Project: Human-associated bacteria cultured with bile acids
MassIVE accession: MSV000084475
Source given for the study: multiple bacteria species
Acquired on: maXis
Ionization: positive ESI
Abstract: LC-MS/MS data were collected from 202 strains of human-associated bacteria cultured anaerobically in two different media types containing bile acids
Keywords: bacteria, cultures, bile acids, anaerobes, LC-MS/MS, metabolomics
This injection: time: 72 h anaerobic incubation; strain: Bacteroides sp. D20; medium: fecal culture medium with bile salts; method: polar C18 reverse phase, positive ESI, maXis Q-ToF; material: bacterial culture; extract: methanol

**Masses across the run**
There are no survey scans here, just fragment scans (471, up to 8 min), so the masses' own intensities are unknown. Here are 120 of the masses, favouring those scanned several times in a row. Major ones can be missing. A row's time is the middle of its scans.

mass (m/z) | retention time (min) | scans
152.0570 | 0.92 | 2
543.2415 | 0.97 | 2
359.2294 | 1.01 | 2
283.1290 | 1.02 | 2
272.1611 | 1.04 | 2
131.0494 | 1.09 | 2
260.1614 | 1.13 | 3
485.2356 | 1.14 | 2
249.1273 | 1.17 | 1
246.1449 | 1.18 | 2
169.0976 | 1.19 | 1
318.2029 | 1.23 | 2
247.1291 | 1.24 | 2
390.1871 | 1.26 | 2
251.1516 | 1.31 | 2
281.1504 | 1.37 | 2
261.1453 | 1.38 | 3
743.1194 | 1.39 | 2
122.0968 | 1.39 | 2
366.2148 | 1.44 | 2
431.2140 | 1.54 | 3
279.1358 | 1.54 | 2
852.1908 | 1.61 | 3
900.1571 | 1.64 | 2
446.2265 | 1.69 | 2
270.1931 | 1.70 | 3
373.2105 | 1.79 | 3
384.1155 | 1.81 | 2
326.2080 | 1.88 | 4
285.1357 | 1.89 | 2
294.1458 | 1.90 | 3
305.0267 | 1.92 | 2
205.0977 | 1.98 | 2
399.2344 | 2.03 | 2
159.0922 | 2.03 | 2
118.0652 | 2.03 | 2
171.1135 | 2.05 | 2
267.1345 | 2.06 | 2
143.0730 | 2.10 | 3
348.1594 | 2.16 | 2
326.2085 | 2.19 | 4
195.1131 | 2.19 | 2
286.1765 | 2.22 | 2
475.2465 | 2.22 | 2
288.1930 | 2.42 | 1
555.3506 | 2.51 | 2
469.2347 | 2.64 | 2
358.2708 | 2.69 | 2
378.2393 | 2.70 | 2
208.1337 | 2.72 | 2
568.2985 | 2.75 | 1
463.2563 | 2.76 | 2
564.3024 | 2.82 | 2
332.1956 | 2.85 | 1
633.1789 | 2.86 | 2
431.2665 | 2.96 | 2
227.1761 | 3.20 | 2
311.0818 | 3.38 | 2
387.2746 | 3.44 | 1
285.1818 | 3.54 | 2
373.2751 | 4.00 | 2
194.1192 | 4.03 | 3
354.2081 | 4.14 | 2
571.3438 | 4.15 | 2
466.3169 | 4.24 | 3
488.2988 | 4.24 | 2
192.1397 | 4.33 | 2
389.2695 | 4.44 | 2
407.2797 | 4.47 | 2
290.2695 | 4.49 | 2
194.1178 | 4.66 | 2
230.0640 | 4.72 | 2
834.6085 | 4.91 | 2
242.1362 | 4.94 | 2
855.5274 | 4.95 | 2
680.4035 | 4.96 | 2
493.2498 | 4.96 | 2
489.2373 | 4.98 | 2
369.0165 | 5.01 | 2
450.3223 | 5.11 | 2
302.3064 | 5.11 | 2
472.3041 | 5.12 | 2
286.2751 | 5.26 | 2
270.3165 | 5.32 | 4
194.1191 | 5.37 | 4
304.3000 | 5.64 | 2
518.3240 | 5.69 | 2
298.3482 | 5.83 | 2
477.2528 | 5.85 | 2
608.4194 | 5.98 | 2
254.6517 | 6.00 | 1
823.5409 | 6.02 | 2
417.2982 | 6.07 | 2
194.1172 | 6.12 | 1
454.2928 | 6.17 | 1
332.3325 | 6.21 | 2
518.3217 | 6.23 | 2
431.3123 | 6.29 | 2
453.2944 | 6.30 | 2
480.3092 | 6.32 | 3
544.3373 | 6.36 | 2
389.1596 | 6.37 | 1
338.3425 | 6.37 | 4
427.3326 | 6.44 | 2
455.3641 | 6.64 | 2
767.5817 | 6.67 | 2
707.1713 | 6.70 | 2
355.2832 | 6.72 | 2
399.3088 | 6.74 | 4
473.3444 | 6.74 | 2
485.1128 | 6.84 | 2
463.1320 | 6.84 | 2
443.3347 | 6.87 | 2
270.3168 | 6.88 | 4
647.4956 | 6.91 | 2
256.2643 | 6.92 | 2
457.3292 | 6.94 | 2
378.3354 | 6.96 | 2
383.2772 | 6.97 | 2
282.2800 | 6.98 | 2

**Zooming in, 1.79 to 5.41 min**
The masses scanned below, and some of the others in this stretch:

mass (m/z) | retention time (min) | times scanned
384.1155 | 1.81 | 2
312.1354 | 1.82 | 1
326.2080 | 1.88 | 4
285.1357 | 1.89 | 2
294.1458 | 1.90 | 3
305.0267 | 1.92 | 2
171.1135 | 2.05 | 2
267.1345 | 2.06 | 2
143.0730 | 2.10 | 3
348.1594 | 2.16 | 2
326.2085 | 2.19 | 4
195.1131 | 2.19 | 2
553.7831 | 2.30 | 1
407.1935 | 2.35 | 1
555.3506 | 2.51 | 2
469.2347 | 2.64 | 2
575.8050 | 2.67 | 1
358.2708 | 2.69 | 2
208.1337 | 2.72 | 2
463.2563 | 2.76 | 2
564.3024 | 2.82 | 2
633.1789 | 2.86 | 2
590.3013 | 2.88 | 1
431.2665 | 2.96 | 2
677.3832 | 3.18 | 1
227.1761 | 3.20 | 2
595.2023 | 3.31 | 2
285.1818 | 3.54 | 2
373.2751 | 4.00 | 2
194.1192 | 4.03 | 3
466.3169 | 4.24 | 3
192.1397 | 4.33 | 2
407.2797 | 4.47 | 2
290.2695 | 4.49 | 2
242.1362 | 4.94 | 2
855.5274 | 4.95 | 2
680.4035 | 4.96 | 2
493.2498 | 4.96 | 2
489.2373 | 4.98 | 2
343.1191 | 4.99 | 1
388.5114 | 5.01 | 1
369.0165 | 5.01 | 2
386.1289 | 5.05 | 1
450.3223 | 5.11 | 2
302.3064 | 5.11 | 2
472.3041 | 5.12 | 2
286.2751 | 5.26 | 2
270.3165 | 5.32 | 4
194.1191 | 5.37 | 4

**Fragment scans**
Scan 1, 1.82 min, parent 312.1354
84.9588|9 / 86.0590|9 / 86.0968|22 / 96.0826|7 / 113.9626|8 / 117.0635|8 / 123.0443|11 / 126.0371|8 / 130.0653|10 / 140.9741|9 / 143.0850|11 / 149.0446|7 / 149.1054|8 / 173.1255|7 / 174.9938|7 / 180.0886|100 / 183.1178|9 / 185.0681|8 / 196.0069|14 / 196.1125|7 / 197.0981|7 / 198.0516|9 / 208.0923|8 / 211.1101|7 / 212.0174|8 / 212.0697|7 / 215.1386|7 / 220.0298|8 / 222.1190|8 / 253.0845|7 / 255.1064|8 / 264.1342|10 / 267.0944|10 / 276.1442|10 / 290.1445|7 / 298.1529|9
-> C17H18N3O3+; most likely C17H17N3O3 as [M+H]+. No structure assigned. This scan alone may not settle the call.
Peaks:
- 86.0968 C5H12N+
- 123.0443 C7H7O2+
- 130.0653 C9H8N+
- 143.0850 C11H11+
- 180.0886 C9H12N2O2+•
- 183.1178 C14H15+
- 196.1125 C14H14N+
- 212.0697 C13H10NO2+

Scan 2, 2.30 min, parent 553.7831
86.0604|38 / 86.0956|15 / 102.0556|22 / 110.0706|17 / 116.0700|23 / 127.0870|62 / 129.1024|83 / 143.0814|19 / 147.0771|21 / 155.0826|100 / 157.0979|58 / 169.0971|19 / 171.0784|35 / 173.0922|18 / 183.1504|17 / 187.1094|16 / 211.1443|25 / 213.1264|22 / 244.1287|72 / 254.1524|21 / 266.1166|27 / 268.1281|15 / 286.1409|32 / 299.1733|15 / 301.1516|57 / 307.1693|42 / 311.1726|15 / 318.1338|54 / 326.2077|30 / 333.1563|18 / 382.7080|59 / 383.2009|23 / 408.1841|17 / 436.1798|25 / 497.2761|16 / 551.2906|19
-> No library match. No formula scored well. Fragments with one fitting formula: 143.0814 C6H11N2O2+, 116.0700 C5H10NO2+, 102.0556 C4H8NO2+, 86.0956 C5H12N+, 86.0604 C4H8NO+.

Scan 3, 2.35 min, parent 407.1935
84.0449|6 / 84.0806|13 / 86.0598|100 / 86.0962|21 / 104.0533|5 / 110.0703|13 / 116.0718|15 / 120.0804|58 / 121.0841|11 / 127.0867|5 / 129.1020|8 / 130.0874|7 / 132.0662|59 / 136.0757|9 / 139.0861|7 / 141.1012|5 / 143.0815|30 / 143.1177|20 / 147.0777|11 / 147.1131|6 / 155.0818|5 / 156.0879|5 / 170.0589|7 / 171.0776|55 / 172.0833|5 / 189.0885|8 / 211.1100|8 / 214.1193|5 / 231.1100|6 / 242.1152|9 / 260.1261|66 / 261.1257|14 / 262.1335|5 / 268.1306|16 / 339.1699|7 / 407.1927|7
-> C19H27N4O6+; most likely C19H26N4O6 as [M+H]+. No structure assigned. Likely class: Carboxylic acids and derivatives. This scan alone may not settle the call.
Structure candidates for C19H26N4O6 [M+H]+, most likely first:
- CC(NC(=O)CNC(=O)C1CC(O)CN1C(=O)C(N)Cc1ccccc1)C(=O)O (in silico), p=0.17
- not listed, p=0.83
Peaks:
- 84.0449 C4H6NO+
- 84.0806 C5H10N+
- 86.0598 C4H8NO+
- 86.0962 C5H12N+
- 110.0703 C5H8N3+
- 116.0718 C5H10NO2+
- 120.0804 C8H10N+
- 127.0867 C6H11N2O+
- 129.1020 C6H13N2O+
- 130.0874 C6H12NO2+
- 132.0662 C5H10NO3+
- 136.0757 C8H10NO+
- 139.0861 C7H11N2O+
- 143.0815 C6H11N2O2+
- 143.1177 C7H15N2O+
- 147.0777 C5H11N2O3+
- 147.1131 C6H15N2O2+
- 155.0818 C7H11N2O2+
- 171.0776 C7H11N2O3+
- 189.0885 C7H13N2O4+
- 214.1193 C9H16N3O3+
- 231.1100 C8H15N4O4+
- 261.1257 C17H15N3+•
- 268.1306 C12H18N3O4+
- 407.1927 precursor

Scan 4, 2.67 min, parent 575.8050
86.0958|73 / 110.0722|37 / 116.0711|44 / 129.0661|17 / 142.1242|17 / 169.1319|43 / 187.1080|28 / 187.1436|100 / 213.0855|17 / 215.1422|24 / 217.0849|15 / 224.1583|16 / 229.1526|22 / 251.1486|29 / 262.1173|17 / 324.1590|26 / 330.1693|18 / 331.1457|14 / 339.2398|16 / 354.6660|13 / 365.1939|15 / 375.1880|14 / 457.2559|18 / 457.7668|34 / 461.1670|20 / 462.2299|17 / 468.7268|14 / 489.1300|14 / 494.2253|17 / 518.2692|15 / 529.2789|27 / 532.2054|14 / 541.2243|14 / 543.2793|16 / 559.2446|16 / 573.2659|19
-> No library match. No formula scored well. Fragments with one fitting formula: 116.0711 C5H10NO2+, 86.0958 C5H12N+.

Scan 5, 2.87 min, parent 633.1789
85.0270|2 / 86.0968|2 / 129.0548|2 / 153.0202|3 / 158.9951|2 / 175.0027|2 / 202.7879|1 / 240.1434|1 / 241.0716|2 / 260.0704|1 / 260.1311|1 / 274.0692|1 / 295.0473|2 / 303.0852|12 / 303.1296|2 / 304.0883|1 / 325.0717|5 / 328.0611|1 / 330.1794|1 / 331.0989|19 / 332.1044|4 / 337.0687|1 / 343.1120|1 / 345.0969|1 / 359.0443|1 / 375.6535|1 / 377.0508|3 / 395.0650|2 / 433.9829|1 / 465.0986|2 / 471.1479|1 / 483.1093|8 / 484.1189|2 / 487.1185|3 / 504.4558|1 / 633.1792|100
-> [M+Na]+ of C28H34O15; probably Hesperidin, COc1ccc(C2CC(=O)c3c(O)cc(OC4OC(COC5OC(C)C(O)C(O)C5O)C(O)C(O)C4O)cc3O2)cc1O or a near isomer. Likely class: Flavonoids.
Structure candidates for C28H34O15 [M+Na]+, most likely first:
- Hesperidin, COc1ccc(C2CC(=O)c3c(O)cc(OC4OC(COC5OC(C)C(O)C(O)C5O)C(O)C(O)C4O)cc3O2)cc1O, p=0.28
- Neohesperidin, COc1ccc(C2CC(=O)c3c(O)cc(OC4OC(CO)C(O)C(O)C4OC4OC(C)C(O)C(O)C4O)cc3O2)cc1O, p=0.10
- COc1cc(C2CC(=O)c3c(O)cc(OC4OC(CO)C(O)C(O)C4OC4OC(C)C(O)C(O)C4O)cc3O2)ccc1O, p=0.04
- not listed, p=0.58
Peaks:
- 85.0270 C2H6NaO2+
- 129.0548 C6H9O3+
- 241.0716 C11H13O6+
- 295.0473 C13H11O8+
- 303.1296 C10H23O10+
- 325.0717 C18H13O6+
- 337.0687 C17H14NaO6+
- 465.0986 C19H22NaO12+
- 483.1093 C19H24NaO13+
- 487.1185 C22H24NaO11+
- 633.1792 precursor

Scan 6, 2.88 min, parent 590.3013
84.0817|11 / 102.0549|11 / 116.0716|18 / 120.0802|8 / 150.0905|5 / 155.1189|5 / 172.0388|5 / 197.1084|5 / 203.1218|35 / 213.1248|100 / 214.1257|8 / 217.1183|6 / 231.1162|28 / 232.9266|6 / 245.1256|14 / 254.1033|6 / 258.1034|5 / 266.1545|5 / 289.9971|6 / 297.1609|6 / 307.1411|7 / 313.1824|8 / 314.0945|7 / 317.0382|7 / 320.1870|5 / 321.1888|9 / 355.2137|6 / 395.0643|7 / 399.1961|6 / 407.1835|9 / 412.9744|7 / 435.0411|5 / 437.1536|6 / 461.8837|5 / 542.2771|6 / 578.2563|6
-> C29H44N5O6S+; most likely C29H43N5O6S as [M+H]+. No structure assigned. Likely class: Polypeptides. This scan alone may not settle the call.
Structure candidates for C29H43N5O6S [M+H]+, most likely first:
- CSCCC(NC(=O)C(N)C(C)C)C(=O)NC(Cc1ccccc1)C(=O)N1CCCC1C(=O)N1CCCC1C(=O)O (in silico), p=0.16
- not listed, p=0.84
Peaks:
- 84.0817 C5H10N+
- 102.0549 C4H8NO2+
- 116.0716 C5H10NO2+
- 120.0802 C8H10N+
- 155.1189 C8H15N2O+
- 197.1084 C13H13N2+
- 203.1218 C9H19N2OS+
- 213.1248 C10H17N2O3+
- 217.1183 C9H17N2O4+
- 245.1256 C9H17N4O4+
- 307.1411 C14H19N4O4+
- 321.1888 C19H29O2S+
- 542.2771 C28H40N5O4S+ loss of CH4O2

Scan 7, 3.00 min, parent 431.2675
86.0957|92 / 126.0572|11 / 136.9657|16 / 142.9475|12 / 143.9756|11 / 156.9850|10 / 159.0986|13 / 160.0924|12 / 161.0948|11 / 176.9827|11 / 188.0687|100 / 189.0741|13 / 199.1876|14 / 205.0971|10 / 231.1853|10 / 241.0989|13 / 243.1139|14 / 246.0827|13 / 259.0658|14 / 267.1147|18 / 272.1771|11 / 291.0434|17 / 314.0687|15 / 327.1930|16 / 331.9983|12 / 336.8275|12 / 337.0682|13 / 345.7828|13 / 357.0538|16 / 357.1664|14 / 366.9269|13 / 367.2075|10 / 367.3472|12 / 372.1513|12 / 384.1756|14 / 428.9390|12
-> Best ion formula, uncertain: C23H35N4O4+. This scan alone may not settle the call. Much of the strong signal is not assigned to this ion.

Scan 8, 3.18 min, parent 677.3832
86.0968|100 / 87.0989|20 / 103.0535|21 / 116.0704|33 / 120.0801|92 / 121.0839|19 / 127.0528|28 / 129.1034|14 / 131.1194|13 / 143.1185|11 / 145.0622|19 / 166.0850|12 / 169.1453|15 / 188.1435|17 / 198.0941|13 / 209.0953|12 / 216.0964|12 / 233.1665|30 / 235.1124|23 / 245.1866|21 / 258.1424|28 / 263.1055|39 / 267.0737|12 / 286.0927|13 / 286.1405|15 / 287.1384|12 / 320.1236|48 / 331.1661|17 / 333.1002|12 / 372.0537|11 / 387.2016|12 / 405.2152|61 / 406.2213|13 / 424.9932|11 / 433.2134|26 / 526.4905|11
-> Best ion formula, uncertain: C33H53N6O9+. The call may need more than this one scan.
Peaks:
- 86.0968 C5H12N+
- 103.0535 C8H7+
- 116.0704 C5H10NO2+
- 120.0801 C8H10N+
- 129.1034 C6H13N2O+
- 143.1185 C7H15N2O+
- 169.1453 C8H17N4+
- 188.1435 C13H18N+
- 216.0964 C6H12N6O3+•
- 233.1665 C14H21N2O+
- 235.1124 C17H15O+
- 245.1866 C12H25N2O3+
- 258.1424 C6H20N5O6+
- 267.0737 C10H11N4O5+
- 286.1405 C12H20N3O5+
- 287.1384 C16H19N2O3+
- 320.1236 C15H18N3O5+

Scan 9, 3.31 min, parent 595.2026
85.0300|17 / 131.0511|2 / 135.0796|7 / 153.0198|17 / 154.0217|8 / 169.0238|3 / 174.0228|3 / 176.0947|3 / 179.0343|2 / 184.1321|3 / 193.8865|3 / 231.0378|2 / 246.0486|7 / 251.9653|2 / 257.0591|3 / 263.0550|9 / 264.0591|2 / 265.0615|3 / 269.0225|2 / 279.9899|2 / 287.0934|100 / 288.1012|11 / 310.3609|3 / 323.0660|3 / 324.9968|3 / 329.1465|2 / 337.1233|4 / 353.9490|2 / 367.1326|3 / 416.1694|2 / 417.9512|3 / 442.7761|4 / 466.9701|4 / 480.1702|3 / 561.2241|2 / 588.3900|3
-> C28H35O14+; most likely C28H34O14 as [M+H]+. No structure assigned. Likely class: Flavonoids.
Peaks:
- 135.0796 C9H11O+
- 263.0550 C13H11O6+
- 287.0934 C16H15O5+
- 288.1012 C16H16O5+•

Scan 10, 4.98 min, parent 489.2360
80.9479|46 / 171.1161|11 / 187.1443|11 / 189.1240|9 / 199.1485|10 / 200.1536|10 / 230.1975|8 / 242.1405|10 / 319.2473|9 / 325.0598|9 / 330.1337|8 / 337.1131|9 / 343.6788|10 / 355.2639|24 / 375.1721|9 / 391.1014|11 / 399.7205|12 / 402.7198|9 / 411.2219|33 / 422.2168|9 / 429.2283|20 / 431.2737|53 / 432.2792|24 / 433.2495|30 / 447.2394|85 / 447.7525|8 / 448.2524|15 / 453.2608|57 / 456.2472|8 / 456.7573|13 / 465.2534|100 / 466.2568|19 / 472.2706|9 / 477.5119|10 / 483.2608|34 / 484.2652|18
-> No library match. No formula scored well. Precursor loses HCl to 453.2608.

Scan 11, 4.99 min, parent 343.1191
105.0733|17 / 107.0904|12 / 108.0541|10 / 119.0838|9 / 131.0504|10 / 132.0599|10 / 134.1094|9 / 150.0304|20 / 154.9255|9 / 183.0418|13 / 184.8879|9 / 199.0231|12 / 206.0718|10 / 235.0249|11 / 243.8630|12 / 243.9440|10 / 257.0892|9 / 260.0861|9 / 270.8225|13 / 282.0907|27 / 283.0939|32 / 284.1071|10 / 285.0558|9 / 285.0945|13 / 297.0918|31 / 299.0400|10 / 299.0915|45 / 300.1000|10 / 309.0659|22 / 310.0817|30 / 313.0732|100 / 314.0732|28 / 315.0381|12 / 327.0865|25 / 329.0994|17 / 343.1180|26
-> C19H19O6+; most likely C19H18O6 as [M+H]+. No structure assigned.

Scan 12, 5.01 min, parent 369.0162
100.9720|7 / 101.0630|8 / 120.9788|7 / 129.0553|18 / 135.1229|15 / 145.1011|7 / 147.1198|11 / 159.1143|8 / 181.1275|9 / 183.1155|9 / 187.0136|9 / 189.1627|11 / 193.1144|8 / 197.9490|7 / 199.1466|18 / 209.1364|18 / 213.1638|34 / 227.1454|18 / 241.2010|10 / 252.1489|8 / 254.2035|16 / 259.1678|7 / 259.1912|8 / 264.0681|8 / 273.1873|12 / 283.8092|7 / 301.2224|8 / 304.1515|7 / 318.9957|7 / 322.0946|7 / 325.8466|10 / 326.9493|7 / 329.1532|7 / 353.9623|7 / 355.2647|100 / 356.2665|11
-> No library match. No formula scored well. Fragments with one fitting formula: 145.1011 C11H13+, 129.0553 C6H9O3+.

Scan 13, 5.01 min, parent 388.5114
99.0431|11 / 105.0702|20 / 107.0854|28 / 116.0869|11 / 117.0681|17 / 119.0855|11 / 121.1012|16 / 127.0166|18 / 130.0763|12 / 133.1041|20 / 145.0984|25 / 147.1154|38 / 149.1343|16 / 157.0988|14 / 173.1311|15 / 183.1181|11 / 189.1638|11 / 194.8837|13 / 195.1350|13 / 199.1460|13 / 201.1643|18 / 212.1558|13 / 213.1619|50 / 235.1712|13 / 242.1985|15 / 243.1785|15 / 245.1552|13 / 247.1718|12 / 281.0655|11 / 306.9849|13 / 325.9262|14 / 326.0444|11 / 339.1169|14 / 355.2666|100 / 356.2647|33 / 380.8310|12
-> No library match. No formula scored well. Fragments with one fitting formula: 121.1012 C9H13+, 119.0855 C9H11+, 107.0854 C8H11+, 105.0702 C8H9+.

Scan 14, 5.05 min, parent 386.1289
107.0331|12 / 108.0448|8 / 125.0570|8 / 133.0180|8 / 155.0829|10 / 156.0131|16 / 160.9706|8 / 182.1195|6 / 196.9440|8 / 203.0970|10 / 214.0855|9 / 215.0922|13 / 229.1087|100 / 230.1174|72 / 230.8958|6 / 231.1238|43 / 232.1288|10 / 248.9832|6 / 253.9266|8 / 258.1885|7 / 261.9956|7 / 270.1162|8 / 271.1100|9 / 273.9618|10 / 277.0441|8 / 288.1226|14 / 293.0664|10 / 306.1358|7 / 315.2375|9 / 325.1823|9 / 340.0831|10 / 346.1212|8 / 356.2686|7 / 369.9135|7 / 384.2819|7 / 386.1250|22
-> C18H20N5O3S+; most likely C18H19N5O3S as [M+H]+. No structure assigned.
Peaks:
- 108.0448 C6H6NO+
- 214.0855 C13H12NO2+
- 215.0922 C11H11N4O+
- 229.1087 C12H13N4O+
- 230.1174 C14H16NO2+
- 231.1238 C12H15N4O+
- 277.0441 C16H9N2OS+
- 288.1226 C14H16N4O3+•
- 293.0664 C15H9N4O3+
- 306.1358 C17H16N5O+ loss of CH4O2S
- 346.1212 C17H20N3O3S+ loss of CN2
- 386.1250 precursor

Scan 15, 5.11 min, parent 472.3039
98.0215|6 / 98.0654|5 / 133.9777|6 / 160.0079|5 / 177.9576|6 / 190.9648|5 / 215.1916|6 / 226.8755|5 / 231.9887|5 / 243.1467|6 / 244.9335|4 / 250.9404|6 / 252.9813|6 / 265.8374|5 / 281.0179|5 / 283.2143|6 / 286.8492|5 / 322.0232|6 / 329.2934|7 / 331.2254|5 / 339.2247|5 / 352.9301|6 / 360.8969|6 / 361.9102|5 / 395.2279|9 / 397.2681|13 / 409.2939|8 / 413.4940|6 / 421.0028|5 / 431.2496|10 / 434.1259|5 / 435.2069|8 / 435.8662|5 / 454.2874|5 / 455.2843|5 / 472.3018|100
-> Best ion formula, uncertain: C26H43NNaO5+.

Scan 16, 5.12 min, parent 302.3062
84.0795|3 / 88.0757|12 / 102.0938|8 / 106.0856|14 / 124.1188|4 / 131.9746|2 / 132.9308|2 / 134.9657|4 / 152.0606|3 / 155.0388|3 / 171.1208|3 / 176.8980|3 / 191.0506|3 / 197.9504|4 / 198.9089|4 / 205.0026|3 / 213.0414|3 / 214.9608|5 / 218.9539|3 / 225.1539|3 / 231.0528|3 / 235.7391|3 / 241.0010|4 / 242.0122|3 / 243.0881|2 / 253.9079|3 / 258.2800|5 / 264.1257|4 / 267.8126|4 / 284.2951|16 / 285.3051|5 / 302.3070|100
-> Ion formula C18H40NO2+; adduct and structure open.

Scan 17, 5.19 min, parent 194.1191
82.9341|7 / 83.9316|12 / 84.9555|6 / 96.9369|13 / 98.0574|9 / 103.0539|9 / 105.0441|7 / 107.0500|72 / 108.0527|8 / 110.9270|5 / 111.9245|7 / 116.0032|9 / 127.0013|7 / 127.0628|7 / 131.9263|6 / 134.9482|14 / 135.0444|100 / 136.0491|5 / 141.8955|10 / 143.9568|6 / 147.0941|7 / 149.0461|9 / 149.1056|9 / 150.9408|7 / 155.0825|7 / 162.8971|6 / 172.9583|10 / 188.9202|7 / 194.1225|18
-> Ion formula C11H16NO2+; adduct and structure open. This scan alone may not settle the call.
Peaks:
- 103.0539 C8H7+ loss of C3H9NO2
- 107.0500 C7H7O+ loss of C4H9NO
- 135.0444 C8H7O2+ loss of C3H9N

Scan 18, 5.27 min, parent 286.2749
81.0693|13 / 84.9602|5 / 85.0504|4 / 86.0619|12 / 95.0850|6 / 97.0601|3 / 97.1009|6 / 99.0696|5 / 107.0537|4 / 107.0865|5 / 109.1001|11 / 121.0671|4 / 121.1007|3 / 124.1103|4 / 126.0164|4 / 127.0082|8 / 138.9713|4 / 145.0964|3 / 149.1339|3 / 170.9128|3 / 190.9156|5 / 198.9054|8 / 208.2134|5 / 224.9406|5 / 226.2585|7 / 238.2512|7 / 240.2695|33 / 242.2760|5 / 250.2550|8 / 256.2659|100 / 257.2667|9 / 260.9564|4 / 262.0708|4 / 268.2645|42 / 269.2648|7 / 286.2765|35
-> Ion formula C17H36NO2+; adduct and structure open. This scan alone may not settle the call.

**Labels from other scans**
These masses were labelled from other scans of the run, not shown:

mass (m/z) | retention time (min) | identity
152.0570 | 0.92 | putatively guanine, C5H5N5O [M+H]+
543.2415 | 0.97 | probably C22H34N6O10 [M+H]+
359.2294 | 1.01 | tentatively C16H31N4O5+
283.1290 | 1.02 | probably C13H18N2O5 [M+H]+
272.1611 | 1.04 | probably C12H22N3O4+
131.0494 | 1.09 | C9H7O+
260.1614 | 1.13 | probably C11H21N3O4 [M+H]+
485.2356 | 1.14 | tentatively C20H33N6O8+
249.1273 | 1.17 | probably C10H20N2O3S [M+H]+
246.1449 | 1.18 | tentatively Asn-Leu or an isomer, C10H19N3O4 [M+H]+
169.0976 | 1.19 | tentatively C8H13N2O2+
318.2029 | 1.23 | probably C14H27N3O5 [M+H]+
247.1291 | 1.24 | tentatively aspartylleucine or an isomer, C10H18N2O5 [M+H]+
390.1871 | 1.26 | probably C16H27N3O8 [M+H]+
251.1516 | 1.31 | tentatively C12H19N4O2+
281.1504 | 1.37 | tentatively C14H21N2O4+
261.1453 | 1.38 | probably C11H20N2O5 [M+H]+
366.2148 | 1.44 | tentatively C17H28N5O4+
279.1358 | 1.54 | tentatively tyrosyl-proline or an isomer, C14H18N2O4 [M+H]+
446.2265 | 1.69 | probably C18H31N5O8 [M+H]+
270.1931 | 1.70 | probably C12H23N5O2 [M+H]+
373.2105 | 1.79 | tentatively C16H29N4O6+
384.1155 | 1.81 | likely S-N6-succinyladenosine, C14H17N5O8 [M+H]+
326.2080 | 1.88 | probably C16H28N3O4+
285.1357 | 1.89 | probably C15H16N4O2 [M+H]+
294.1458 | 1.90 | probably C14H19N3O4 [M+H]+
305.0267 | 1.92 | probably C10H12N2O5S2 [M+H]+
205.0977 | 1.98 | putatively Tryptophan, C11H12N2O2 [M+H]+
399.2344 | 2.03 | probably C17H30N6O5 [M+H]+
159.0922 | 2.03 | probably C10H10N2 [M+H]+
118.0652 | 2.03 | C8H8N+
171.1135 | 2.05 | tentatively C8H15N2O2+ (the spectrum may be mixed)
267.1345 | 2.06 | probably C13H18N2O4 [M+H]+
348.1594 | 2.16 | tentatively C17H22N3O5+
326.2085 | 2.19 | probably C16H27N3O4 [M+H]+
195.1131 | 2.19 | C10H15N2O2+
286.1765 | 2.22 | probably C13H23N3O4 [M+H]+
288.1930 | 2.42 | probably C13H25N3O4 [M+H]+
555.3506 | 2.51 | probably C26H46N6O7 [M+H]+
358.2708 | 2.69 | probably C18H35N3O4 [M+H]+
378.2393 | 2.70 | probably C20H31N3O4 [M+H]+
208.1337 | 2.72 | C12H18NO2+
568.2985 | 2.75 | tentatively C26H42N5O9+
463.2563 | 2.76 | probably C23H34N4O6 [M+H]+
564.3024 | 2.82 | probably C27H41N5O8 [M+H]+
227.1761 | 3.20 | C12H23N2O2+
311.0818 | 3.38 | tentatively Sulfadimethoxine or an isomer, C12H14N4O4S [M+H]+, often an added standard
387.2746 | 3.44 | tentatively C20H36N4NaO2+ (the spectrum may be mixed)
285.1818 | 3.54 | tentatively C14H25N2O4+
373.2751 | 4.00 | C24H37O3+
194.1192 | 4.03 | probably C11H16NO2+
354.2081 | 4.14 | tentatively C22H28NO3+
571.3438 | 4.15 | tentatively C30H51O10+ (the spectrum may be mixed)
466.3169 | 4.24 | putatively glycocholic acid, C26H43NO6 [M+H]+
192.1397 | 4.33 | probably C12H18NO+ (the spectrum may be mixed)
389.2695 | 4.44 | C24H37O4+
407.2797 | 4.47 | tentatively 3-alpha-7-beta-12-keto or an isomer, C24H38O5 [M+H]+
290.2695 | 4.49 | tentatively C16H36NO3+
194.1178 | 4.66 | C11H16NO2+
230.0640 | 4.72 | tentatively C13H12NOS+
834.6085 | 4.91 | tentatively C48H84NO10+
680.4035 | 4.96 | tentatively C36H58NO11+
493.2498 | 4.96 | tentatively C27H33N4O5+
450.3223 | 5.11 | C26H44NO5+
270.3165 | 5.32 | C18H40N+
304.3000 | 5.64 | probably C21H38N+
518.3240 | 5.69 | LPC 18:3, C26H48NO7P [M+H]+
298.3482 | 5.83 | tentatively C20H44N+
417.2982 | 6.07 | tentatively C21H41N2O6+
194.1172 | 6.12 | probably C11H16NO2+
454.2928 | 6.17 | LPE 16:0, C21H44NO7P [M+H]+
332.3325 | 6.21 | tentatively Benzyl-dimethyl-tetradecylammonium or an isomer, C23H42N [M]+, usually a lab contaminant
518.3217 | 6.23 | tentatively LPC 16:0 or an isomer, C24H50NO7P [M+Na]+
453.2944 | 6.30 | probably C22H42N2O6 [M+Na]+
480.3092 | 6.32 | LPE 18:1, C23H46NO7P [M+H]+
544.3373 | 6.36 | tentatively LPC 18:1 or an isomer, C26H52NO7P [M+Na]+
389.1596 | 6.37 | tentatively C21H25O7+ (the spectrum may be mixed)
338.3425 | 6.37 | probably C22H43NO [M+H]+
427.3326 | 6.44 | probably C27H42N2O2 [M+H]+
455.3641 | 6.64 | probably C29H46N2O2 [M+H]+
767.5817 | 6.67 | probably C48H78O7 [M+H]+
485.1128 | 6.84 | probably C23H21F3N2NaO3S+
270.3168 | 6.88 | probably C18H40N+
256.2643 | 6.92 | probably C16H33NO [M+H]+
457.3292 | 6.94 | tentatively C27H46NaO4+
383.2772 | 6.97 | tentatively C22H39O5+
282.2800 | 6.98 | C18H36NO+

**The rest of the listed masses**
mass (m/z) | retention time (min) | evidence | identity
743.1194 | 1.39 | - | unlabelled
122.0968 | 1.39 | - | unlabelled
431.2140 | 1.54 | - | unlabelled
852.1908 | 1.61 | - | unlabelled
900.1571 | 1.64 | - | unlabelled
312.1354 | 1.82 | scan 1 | probably C17H17N3O3 [M+H]+
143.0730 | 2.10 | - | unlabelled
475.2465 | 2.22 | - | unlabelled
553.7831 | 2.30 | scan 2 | unlabelled
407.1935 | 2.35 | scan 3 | probably C19H26N4O6 [M+H]+
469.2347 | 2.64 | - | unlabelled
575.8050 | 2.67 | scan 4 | unlabelled
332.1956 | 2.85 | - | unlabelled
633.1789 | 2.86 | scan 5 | likely Hesperidin or an isomer, C28H34O15 [M+Na]+
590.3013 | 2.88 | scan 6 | probably C29H43N5O6S [M+H]+
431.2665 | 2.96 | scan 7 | tentatively C23H35N4O4+ (the spectrum may be mixed)
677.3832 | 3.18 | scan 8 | tentatively C33H53N6O9+
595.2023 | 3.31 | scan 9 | probably C28H34O14 [M+H]+
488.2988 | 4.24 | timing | probably [M+Na]+ of the molecule that gives 466.3169 (putatively glycocholic acid)
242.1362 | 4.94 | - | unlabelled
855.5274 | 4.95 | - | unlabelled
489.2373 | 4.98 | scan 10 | unlabelled
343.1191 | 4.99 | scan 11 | probably C19H18O6 [M+H]+
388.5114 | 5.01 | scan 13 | unlabelled
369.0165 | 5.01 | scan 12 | unlabelled
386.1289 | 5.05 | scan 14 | probably C18H19N5O3S [M+H]+
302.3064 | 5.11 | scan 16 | probably C18H40NO2+
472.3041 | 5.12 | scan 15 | tentatively C26H43NNaO5+
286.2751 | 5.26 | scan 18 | probably C17H36NO2+
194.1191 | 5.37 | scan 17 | probably C11H16NO2+
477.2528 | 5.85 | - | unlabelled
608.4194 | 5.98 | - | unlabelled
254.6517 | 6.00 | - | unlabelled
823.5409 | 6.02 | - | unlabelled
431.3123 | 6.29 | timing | probably [M+H]+ of the molecule that gives 453.2944 (C22H42N2O6)
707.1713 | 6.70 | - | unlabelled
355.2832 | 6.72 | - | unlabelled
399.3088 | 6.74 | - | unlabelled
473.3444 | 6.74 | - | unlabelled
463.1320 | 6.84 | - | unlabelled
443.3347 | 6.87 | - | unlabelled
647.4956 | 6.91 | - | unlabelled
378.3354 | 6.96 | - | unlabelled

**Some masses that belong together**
- At 4.24 min, 2 masses probably come from one molecule, putatively glycocholic acid (C26H43NO6): 466.3169 [M+H]+ and 488.2988 [M+Na]+.
- At 6.30 min, 2 masses probably come from one molecule, C22H42N2O6: 453.2944 [M+Na]+ and 431.3123 [M+H]+.